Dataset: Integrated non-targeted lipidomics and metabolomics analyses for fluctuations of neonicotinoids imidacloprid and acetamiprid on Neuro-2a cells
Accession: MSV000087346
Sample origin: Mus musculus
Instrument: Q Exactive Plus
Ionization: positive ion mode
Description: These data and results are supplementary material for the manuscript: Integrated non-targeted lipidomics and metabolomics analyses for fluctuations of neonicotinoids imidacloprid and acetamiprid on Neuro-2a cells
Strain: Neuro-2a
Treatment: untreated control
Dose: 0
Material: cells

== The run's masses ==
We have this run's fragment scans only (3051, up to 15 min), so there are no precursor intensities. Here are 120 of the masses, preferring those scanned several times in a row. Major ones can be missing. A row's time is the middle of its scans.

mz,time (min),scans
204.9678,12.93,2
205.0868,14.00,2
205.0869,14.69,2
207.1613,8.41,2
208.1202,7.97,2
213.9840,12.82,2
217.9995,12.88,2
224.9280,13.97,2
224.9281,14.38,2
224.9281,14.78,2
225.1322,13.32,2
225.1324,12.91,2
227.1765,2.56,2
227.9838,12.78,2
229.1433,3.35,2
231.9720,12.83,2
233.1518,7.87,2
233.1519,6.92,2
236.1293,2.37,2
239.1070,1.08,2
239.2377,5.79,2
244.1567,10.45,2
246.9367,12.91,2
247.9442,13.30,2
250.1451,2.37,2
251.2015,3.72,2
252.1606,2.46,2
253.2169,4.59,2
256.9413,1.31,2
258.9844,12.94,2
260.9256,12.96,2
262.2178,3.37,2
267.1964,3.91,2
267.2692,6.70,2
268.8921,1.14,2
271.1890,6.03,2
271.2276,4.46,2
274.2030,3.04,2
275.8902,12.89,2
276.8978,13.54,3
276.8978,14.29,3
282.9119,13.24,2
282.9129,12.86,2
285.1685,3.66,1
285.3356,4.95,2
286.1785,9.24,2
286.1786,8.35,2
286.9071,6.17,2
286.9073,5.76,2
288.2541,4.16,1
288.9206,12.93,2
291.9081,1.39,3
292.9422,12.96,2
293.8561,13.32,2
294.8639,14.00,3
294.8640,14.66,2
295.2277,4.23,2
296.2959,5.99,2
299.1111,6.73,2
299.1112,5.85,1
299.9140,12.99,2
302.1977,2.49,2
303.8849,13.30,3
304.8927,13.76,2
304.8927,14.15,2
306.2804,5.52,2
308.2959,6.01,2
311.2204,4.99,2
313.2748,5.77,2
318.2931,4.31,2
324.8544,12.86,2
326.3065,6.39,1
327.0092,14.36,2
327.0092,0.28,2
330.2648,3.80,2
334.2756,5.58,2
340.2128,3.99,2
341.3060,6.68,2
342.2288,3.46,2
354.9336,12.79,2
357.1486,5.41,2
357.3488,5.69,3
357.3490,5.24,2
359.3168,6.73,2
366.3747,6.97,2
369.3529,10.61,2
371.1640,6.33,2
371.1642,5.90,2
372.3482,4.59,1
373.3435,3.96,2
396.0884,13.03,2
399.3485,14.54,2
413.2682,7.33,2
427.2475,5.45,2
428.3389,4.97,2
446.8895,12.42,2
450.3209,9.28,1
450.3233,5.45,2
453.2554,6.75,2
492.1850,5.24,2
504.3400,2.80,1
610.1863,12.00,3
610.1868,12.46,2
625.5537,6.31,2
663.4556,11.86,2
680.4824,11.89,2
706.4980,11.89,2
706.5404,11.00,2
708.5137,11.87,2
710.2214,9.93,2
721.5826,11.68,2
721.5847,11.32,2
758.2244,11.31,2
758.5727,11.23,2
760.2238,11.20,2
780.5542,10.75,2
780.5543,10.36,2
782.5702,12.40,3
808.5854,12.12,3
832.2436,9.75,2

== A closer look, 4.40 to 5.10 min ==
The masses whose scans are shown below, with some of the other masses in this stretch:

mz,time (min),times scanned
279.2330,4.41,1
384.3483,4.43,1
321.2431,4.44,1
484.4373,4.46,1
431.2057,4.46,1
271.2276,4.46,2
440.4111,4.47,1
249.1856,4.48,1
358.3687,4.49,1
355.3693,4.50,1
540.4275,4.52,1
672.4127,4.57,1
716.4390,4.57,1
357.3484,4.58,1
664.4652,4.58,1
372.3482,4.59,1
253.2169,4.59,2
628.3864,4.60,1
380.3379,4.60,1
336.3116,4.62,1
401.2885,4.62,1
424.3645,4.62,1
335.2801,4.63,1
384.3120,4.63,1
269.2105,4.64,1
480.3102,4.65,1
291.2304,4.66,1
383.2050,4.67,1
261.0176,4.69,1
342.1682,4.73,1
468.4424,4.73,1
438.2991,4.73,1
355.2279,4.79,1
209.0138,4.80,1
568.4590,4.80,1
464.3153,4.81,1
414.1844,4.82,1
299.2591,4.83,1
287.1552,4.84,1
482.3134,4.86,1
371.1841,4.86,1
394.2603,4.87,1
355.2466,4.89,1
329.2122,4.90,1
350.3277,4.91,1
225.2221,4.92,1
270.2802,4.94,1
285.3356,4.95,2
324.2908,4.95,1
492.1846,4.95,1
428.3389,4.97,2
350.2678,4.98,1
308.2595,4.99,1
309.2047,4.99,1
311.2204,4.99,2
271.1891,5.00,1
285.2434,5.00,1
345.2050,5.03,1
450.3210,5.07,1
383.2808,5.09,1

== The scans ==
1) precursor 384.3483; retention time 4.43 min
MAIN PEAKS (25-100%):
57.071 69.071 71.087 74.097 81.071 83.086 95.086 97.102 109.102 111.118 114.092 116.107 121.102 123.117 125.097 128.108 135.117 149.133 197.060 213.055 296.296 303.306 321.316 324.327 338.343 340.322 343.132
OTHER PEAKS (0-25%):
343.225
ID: Composition C23H46NO3+; not identified further.
Assigned peaks: 340.322: C21H42NO2+ (loss of C2H4O); 338.343: C22H44NO+ (loss of CH2O2); 303.306: C22H39+; 296.296: C19H38NO+ (loss of C4H8O2); 149.133: C11H17+; 135.117: C10H15+; 128.108: C7H14NO+; 125.097: C8H13O+; 123.117: C9H15+; 121.102: C9H13+; 116.107: C6H14NO+; 114.092: C6H12NO+; 111.118: C8H15+; 109.102: C8H13+; 97.102: C7H13+; 95.086: C7H11+; 83.086: C6H11+; 81.071: C6H9+; 74.097: C4H12N+; 71.087: C5H11+; 69.071: C5H9+; 57.071: C4H9+

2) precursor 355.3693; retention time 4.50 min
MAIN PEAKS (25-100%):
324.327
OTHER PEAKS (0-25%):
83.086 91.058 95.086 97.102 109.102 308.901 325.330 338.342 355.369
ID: C22H47N2O+; most likely C22H46N2O as [M+H]+. No structure assigned.

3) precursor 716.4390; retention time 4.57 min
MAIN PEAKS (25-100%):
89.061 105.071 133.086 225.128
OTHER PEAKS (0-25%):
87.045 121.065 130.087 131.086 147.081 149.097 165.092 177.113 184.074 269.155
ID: Tentative composition C40H62NO10+.
Assigned peaks: 269.155: C18H21O2+; 225.128: C16H17O+; 165.092: C10H13O2+; 149.097: C10H13O+; 147.081: C10H11O+; 131.086: C10H11+; 121.065: C8H9O+; 105.071: C8H9+; 87.045: C4H7O2+

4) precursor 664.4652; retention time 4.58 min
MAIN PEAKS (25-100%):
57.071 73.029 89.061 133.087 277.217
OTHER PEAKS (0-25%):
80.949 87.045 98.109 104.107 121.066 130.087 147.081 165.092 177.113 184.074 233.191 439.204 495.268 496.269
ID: Tentatively Oxtoxynol-10, CC(C)(C)CC(C)(C)c1ccc(OCCOCCOCCOCCOCCOCCOCCOCCOCCOCCO)cc1 (C34H62O11, [M+NH4]+). Class: Benzene and substituted derivatives.
Chance of each structure for C34H62O11 [M+NH4]+: Oxtoxynol-10, CC(C)(C)CC(C)(C)c1ccc(OCCOCCOCCOCCOCCOCCOCCOCCOCCOCCO)cc1: 52%; CCCCCCCCc1ccc(OCCOCCOCCOCCOCCOCCOCCOCCOCCOCCO)cc1: 8%; none of these: 40%
Assigned peaks: 277.217: C18H29O2+; 233.191: C16H25O+; 177.113: C8H17O4+; 165.092: C10H13O2+; 147.081: C10H11O+; 133.087: C6H13O3+; 121.066: C8H9O+; 89.061: C4H9O2+; 87.045: C4H7O2+; 73.029: C3H5O2+; 57.071: C4H9+

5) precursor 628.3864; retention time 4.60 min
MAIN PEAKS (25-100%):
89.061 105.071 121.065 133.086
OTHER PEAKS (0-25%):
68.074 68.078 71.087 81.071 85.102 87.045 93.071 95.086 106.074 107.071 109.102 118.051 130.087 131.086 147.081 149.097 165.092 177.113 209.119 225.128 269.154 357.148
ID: Candidate ion formulas, none certain: C36H54NO8+, score 0.72. Under C36H54NO8+: assigned ions: 225.128 C16H17O+, 209.119 C12H17O3+, 165.092 C10H13O2+, 149.097 C10H13O+, 147.081 C10H11O+, 131.086 C10H11+, 130.087 C6H12NO2+, 121.065 C8H9O+, 118.051 C4H8NO3+, 109.102 C8H13+, 107.071 C4H11O3+, 105.071 C8H9+, 95.086 C7H11+, 93.071 C7H9+, 87.045 C4H7O2+, 85.102 C6H13+, 81.071 C6H9+, 71.087 C5H11+. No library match.

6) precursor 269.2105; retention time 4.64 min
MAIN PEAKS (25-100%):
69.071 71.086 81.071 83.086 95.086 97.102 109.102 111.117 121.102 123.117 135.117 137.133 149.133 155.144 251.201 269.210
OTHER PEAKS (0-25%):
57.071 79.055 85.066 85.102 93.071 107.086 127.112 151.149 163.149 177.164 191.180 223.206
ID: Mass differences fit H2O to 251.201, CH2O2 to 223.206. Low-mass fragments fit 163.149 C12H19+, 151.149 C11H19+, 149.133 C11H17+, 137.133 C10H17+, 135.117 C10H15+, 127.112 C8H15O+, 123.117 C9H15+, 121.102 C9H13+, 111.117 C8H15+, 109.102 C8H13+, 107.086 C8H11+, 97.102 C7H13+, 95.086 C7H11+, 93.071 C7H9+, 85.102 C6H13+, 85.066 C5H9O+, 83.086 C6H11+, 81.071 C6H9+, 79.055 C6H7+, 71.086 C5H11+, 69.071 C5H9+. No formula scored well. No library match.

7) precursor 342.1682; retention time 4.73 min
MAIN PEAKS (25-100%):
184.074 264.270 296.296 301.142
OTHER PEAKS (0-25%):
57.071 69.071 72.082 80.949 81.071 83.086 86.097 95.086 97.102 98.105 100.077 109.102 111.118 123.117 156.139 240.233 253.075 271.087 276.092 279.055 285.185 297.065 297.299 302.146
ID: Low-mass fragments fit 123.117 C9H15+, 109.102 C8H13+, 100.077 C5H10NO+, 97.102 C7H13+, 95.086 C7H11+, 86.097 C5H12N+, 83.086 C6H11+, 81.071 C6H9+, 72.082 C4H10N+. No formula scored well. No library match.

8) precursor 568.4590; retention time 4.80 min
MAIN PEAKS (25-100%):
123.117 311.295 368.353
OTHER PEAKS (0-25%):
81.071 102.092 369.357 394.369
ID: C33H62NO6+; most likely C33H61NO6 as [M+H]+. No structure assigned.

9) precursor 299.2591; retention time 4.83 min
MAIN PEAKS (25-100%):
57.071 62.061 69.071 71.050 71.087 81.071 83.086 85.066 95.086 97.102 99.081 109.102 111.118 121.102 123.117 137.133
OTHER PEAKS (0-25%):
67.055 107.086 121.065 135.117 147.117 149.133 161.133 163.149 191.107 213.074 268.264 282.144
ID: Composition C18H35O3+; not identified further.
Assigned peaks: 163.149: C12H19+; 161.133: C12H17+; 149.133: C11H17+; 147.117: C11H15+; 137.133: C10H17+ (loss of C8H18O3); 135.117: C10H15+; 123.117: C9H15+ (loss of C9H20O3); 121.102: C9H13+; 121.065: C8H9O+; 111.118: C8H15+ (loss of C10H20O3); 109.102: C8H13+ (loss of C10H22O3); 107.086: C8H11+; 99.081: C6H11O+; 97.102: C7H13+; 95.086: C7H11+; 85.066: C5H9O+; 83.086: C6H11+; 81.071: C6H9+; 71.087: C5H11+; 71.050: C4H7O+; 69.071: C5H9+; 67.055: C5H7+; 57.071: C4H9+

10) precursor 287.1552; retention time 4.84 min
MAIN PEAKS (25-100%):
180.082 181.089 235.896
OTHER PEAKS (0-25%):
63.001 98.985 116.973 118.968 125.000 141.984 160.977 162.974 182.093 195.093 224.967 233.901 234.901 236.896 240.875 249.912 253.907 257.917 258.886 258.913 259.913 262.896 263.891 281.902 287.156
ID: C20H19N2+; most likely C20H18N2 as [M+H]+. No structure assigned.
Assigned peaks: 287.156: C20H19N2+ (precursor); 195.093: C13H11N2+ (loss of C7H8); 181.089: C13H11N+•; 180.082: C13H10N+ (loss of C7H9N)

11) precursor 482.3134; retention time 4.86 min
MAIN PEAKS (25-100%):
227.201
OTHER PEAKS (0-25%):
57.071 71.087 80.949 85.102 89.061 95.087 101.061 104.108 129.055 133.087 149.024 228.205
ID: Tentative composition C26H44NO7+.
Chance of each structure for C26H40O7 [M+NH4]+: CCCCCCCCCCCC(=O)OCCOCCOCCOC(=O)C(=O)c1ccccc1: 11%; none of these: 89%
Assigned peaks: 227.201: C14H27O2+; 149.024: C8H5O3+; 129.055: C6H9O3+; 101.061: C5H9O2+; 95.087: C7H11+; 85.102: C6H13+; 71.087: C5H11+; 57.071: C4H9+

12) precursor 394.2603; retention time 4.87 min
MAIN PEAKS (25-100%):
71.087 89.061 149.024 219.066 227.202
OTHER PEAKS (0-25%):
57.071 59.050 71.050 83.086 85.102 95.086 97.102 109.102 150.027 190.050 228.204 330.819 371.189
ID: C22H36NO5+; most likely C22H32O5 as [M+NH4]+. No structure assigned.
Assigned peaks: 227.202: C14H27O2+ (loss of C8H9NO3); 190.050: C10H8NO3+; 149.024: C8H5O3+; 109.102: C8H13+; 97.102: C7H13+; 95.086: C7H11+; 85.102: C6H13+; 83.086: C6H11+; 71.087: C5H11+; 71.050: C4H7O+; 59.050: C3H7O+; 57.071: C4H9+

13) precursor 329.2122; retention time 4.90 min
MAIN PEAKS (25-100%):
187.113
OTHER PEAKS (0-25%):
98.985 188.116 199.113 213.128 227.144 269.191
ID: Composition C21H29O3+; not identified further. Class: Prenol lipids.
Assigned peaks: 269.191: C19H25O+ (loss of C2H4O2); 227.144: C16H19O+ (loss of C5H10O2); 213.128: C15H17O+ (loss of C6H12O2); 199.113: C14H15O+ (loss of C7H14O2); 187.113: C13H15O+ (loss of C8H14O2)

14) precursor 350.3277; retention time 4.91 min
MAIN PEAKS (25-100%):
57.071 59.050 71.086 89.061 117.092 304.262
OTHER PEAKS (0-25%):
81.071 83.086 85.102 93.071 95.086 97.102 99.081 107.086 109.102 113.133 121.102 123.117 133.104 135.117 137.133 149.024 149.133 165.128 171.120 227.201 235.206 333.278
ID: Tentative composition C19H44NO4+. This spectrum alone may not be enough to confirm it.
Chance of each structure for C19H40O4 [M+NH4]+: 2-[2-(2-tridecoxyethoxy)ethoxy]ethanol, CCCCCCCCCCCCCOCCOCCOCCO: 20%; 2-[2-(2-tridecan-2-yloxyethoxy)ethoxy]ethanol, CCCCCCCCCCCC(C)OCCOCCOCCO: 3%; none of these: 77%
Assigned peaks: 165.128: C11H17O+; 149.133: C11H17+; 137.133: C10H17+; 135.117: C10H15+; 123.117: C9H15+; 121.102: C9H13+; 117.092: C6H13O2+; 113.133: C8H17+; 109.102: C8H13+; 107.086: C8H11+; 99.081: C6H11O+; 97.102: C7H13+; 95.086: C7H11+; 93.071: C7H9+; 85.102: C6H13+; 83.086: C6H11+; 81.071: C6H9+; 71.086: C5H11+; 59.050: C3H7O+; 57.071: C4H9+

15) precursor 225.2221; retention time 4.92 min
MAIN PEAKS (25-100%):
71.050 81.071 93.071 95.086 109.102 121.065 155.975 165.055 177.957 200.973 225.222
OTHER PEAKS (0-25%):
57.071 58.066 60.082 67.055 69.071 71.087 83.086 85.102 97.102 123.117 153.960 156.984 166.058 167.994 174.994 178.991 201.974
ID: C15H29O+; most likely C15H28O as [M+H]+. No structure assigned.

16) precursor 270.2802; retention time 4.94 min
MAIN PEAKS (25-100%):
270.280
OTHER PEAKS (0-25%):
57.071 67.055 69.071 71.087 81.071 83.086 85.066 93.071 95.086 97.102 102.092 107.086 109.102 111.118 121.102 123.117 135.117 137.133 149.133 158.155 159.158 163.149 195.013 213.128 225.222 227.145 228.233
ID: C17H36NO+; most likely C17H35NO as [M+H]+. No structure assigned.
Assigned peaks: 270.280: C17H36NO+ (precursor); 228.233: C14H30NO+ (loss of C3H6); 225.222: C15H29O+ (loss of C2H7N); 158.155: C9H20NO+ (loss of C8H16); 137.133: C10H17+; 135.117: C10H15+; 123.117: C9H15+; 121.102: C9H13+; 111.118: C8H15+ (loss of C9H21NO); 109.102: C8H13+; 107.086: C8H11+; 102.092: C5H12NO+ (loss of C12H24); 97.102: C7H13+ (loss of C10H23NO); 95.086: C7H11+; 93.071: C7H9+; 85.066: C5H9O+ (loss of C12H27N); 83.086: C6H11+ (loss of C11H25NO); 81.071: C6H9+; 71.087: C5H11+ (loss of C12H25NO); 69.071: C5H9+; 67.055: C5H7+; 57.071: C4H9+

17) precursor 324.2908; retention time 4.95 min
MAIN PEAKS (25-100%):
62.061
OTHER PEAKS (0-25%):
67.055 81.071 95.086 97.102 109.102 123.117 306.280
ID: [M+H]+ of NAE 18:2, C20H37NO2.
Assigned peaks: 306.280: C20H36NO+ (loss of H2O); 123.117: C9H15+; 109.102: C8H13+; 97.102: C7H13+; 95.086: C7H11+; 81.071: C6H9+; 67.055: C5H7+; 62.061: C2H8NO+

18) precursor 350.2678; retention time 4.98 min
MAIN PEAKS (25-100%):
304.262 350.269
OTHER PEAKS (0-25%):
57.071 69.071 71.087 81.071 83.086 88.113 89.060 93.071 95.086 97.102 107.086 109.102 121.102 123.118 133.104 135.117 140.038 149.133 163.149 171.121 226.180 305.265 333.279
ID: Composition C19H37NNaO3+; not identified further. This ion alone may not settle the call.
Assigned peaks: 350.269: C19H37NNaO3+ (precursor); 304.262: C18H35NNaO+ (loss of CH2O2); 226.180: C11H25NNaO2+ (loss of C8H12O); 163.149: C12H19+; 149.133: C11H17+; 135.117: C10H15+; 123.118: C9H15+; 121.102: C9H13+; 109.102: C8H13+; 107.086: C8H11+; 97.102: C7H13+; 95.086: C7H11+; 93.071: C7H9+; 88.113: C5H14N+; 83.086: C6H11+; 81.071: C6H9+; 71.087: C5H11+; 69.071: C5H9+; 57.071: C4H9+

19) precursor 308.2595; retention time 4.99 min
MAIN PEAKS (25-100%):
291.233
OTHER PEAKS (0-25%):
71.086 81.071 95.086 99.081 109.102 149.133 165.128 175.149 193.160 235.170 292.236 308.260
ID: Composition C19H34NO2+; not identified further.
Assigned peaks: 308.260: C19H34NO2+ (precursor); 291.233: C19H31O2+ (loss of NH3); 235.170: C15H23O2+ (loss of C4H11N); 193.160: C13H21O+ (loss of C6H13NO); 175.149: C13H19+ (loss of C6H15NO2); 165.128: C11H17O+ (loss of C8H17NO); 149.133: C11H17+ (loss of C8H17NO2); 109.102: C8H13+ (loss of C11H21NO2); 99.081: C6H11O+; 95.086: C7H11+; 81.071: C6H9+; 71.086: C5H11+

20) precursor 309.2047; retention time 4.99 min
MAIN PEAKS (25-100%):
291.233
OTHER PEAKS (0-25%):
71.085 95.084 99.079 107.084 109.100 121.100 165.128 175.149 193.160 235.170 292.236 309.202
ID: Composition C16H30NaO4+; not identified further. This ion alone may not settle the call. Much of the strong signal is not assigned to this ion.

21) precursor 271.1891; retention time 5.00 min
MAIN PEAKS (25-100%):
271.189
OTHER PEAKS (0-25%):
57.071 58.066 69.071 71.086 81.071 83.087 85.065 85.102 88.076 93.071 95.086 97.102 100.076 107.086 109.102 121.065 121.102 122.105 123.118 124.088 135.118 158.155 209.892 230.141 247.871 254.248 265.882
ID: Low-mass fragments fit 124.088 C6H10N3+, 109.102 C8H13+, 93.071 C7H9+, 85.102 C6H13+, 85.065 C5H9O+, 71.086 C5H11+, 69.071 C5H9+, 58.066 C3H8N+, 57.071 C4H9+. No formula scored well. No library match.

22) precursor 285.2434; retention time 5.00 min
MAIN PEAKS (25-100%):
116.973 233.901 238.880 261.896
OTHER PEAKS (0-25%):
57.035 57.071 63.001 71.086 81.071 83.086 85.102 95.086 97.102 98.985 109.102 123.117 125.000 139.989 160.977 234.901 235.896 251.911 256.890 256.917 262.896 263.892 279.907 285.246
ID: Low-mass fragments fit 123.117 C9H15+, 109.102 C8H13+, 97.102 C7H13+, 95.086 C7H11+, 85.102 C6H13+, 83.086 C6H11+, 81.071 C6H9+, 71.086 C5H11+. No formula scored well. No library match.

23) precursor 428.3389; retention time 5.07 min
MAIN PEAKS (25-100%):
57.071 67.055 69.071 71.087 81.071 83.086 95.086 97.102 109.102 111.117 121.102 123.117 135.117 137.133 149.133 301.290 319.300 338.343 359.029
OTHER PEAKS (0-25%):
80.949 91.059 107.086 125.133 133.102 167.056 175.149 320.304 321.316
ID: Composition C24H46NO5+; not identified further.
Assigned peaks: 338.343: C22H44NO+ (loss of C2H2O4); 301.290: C22H37+; 175.149: C13H19+; 149.133: C11H17+; 137.133: C10H17+; 135.117: C10H15+; 133.102: C10H13+; 125.133: C9H17+; 123.117: C9H15+; 121.102: C9H13+; 111.117: C8H15+; 109.102: C8H13+; 107.086: C8H11+; 97.102: C7H13+; 95.086: C7H11+; 83.086: C6H11+; 81.071: C6H9+; 71.087: C5H11+; 69.071: C5H9+; 67.055: C5H7+; 57.071: C4H9+

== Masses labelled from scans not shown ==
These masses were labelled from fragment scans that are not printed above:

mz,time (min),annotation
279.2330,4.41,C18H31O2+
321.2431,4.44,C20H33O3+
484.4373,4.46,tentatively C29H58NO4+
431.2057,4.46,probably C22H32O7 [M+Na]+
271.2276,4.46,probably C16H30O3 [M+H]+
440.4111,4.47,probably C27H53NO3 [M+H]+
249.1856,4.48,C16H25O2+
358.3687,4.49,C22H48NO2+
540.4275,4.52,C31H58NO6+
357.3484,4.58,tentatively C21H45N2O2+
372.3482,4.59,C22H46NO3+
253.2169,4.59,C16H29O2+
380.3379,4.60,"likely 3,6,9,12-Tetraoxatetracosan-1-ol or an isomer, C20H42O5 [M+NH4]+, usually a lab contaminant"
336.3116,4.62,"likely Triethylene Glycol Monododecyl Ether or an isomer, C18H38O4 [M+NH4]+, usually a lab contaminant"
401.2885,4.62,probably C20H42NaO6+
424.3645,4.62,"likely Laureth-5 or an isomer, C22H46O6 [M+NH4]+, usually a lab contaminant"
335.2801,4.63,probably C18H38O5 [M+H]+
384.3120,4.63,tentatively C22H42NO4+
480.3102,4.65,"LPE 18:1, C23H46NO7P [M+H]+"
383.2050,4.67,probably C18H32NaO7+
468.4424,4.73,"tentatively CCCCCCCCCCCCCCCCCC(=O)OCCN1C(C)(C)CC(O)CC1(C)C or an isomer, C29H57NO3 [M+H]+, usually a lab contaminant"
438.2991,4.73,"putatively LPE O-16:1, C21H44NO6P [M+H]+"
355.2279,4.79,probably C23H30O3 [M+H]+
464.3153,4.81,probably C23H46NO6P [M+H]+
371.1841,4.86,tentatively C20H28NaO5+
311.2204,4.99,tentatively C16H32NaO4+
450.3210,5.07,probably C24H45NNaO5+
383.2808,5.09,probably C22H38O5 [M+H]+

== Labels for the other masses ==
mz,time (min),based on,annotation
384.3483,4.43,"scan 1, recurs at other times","C23H46NO3+ (perhaps background, or a peak's tail)"
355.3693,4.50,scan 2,probably C22H46N2O [M+H]+
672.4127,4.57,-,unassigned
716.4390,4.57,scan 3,tentatively C40H62NO10+
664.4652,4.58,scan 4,"tentatively Oxtoxynol-10, C34H62O11 [M+NH4]+, usually a lab contaminant"
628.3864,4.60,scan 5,unassigned
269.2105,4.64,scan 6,unassigned
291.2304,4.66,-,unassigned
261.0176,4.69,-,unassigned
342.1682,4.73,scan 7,unassigned
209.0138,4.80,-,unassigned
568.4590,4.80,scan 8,probably C33H61NO6 [M+H]+
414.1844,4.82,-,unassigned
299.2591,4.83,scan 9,C18H35O3+
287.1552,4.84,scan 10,probably C20H18N2 [M+H]+
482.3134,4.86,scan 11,tentatively C26H44NO7+
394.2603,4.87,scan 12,probably C22H32O5 [M+NH4]+
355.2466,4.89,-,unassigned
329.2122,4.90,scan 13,C21H29O3+
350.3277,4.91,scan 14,tentatively C19H44NO4+
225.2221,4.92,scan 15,probably C15H28O [M+H]+
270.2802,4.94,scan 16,probably C17H35NO [M+H]+
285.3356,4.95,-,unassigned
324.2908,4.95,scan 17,"NAE 18:2, C20H37NO2 [M+H]+"
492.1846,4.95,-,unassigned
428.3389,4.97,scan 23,C24H46NO5+
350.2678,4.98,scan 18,probably C19H37NNaO3+
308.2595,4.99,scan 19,C19H34NO2+
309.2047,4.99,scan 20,probably C16H30NaO4+ (the spectrum may be mixed)
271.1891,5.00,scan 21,unassigned
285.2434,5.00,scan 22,unassigned
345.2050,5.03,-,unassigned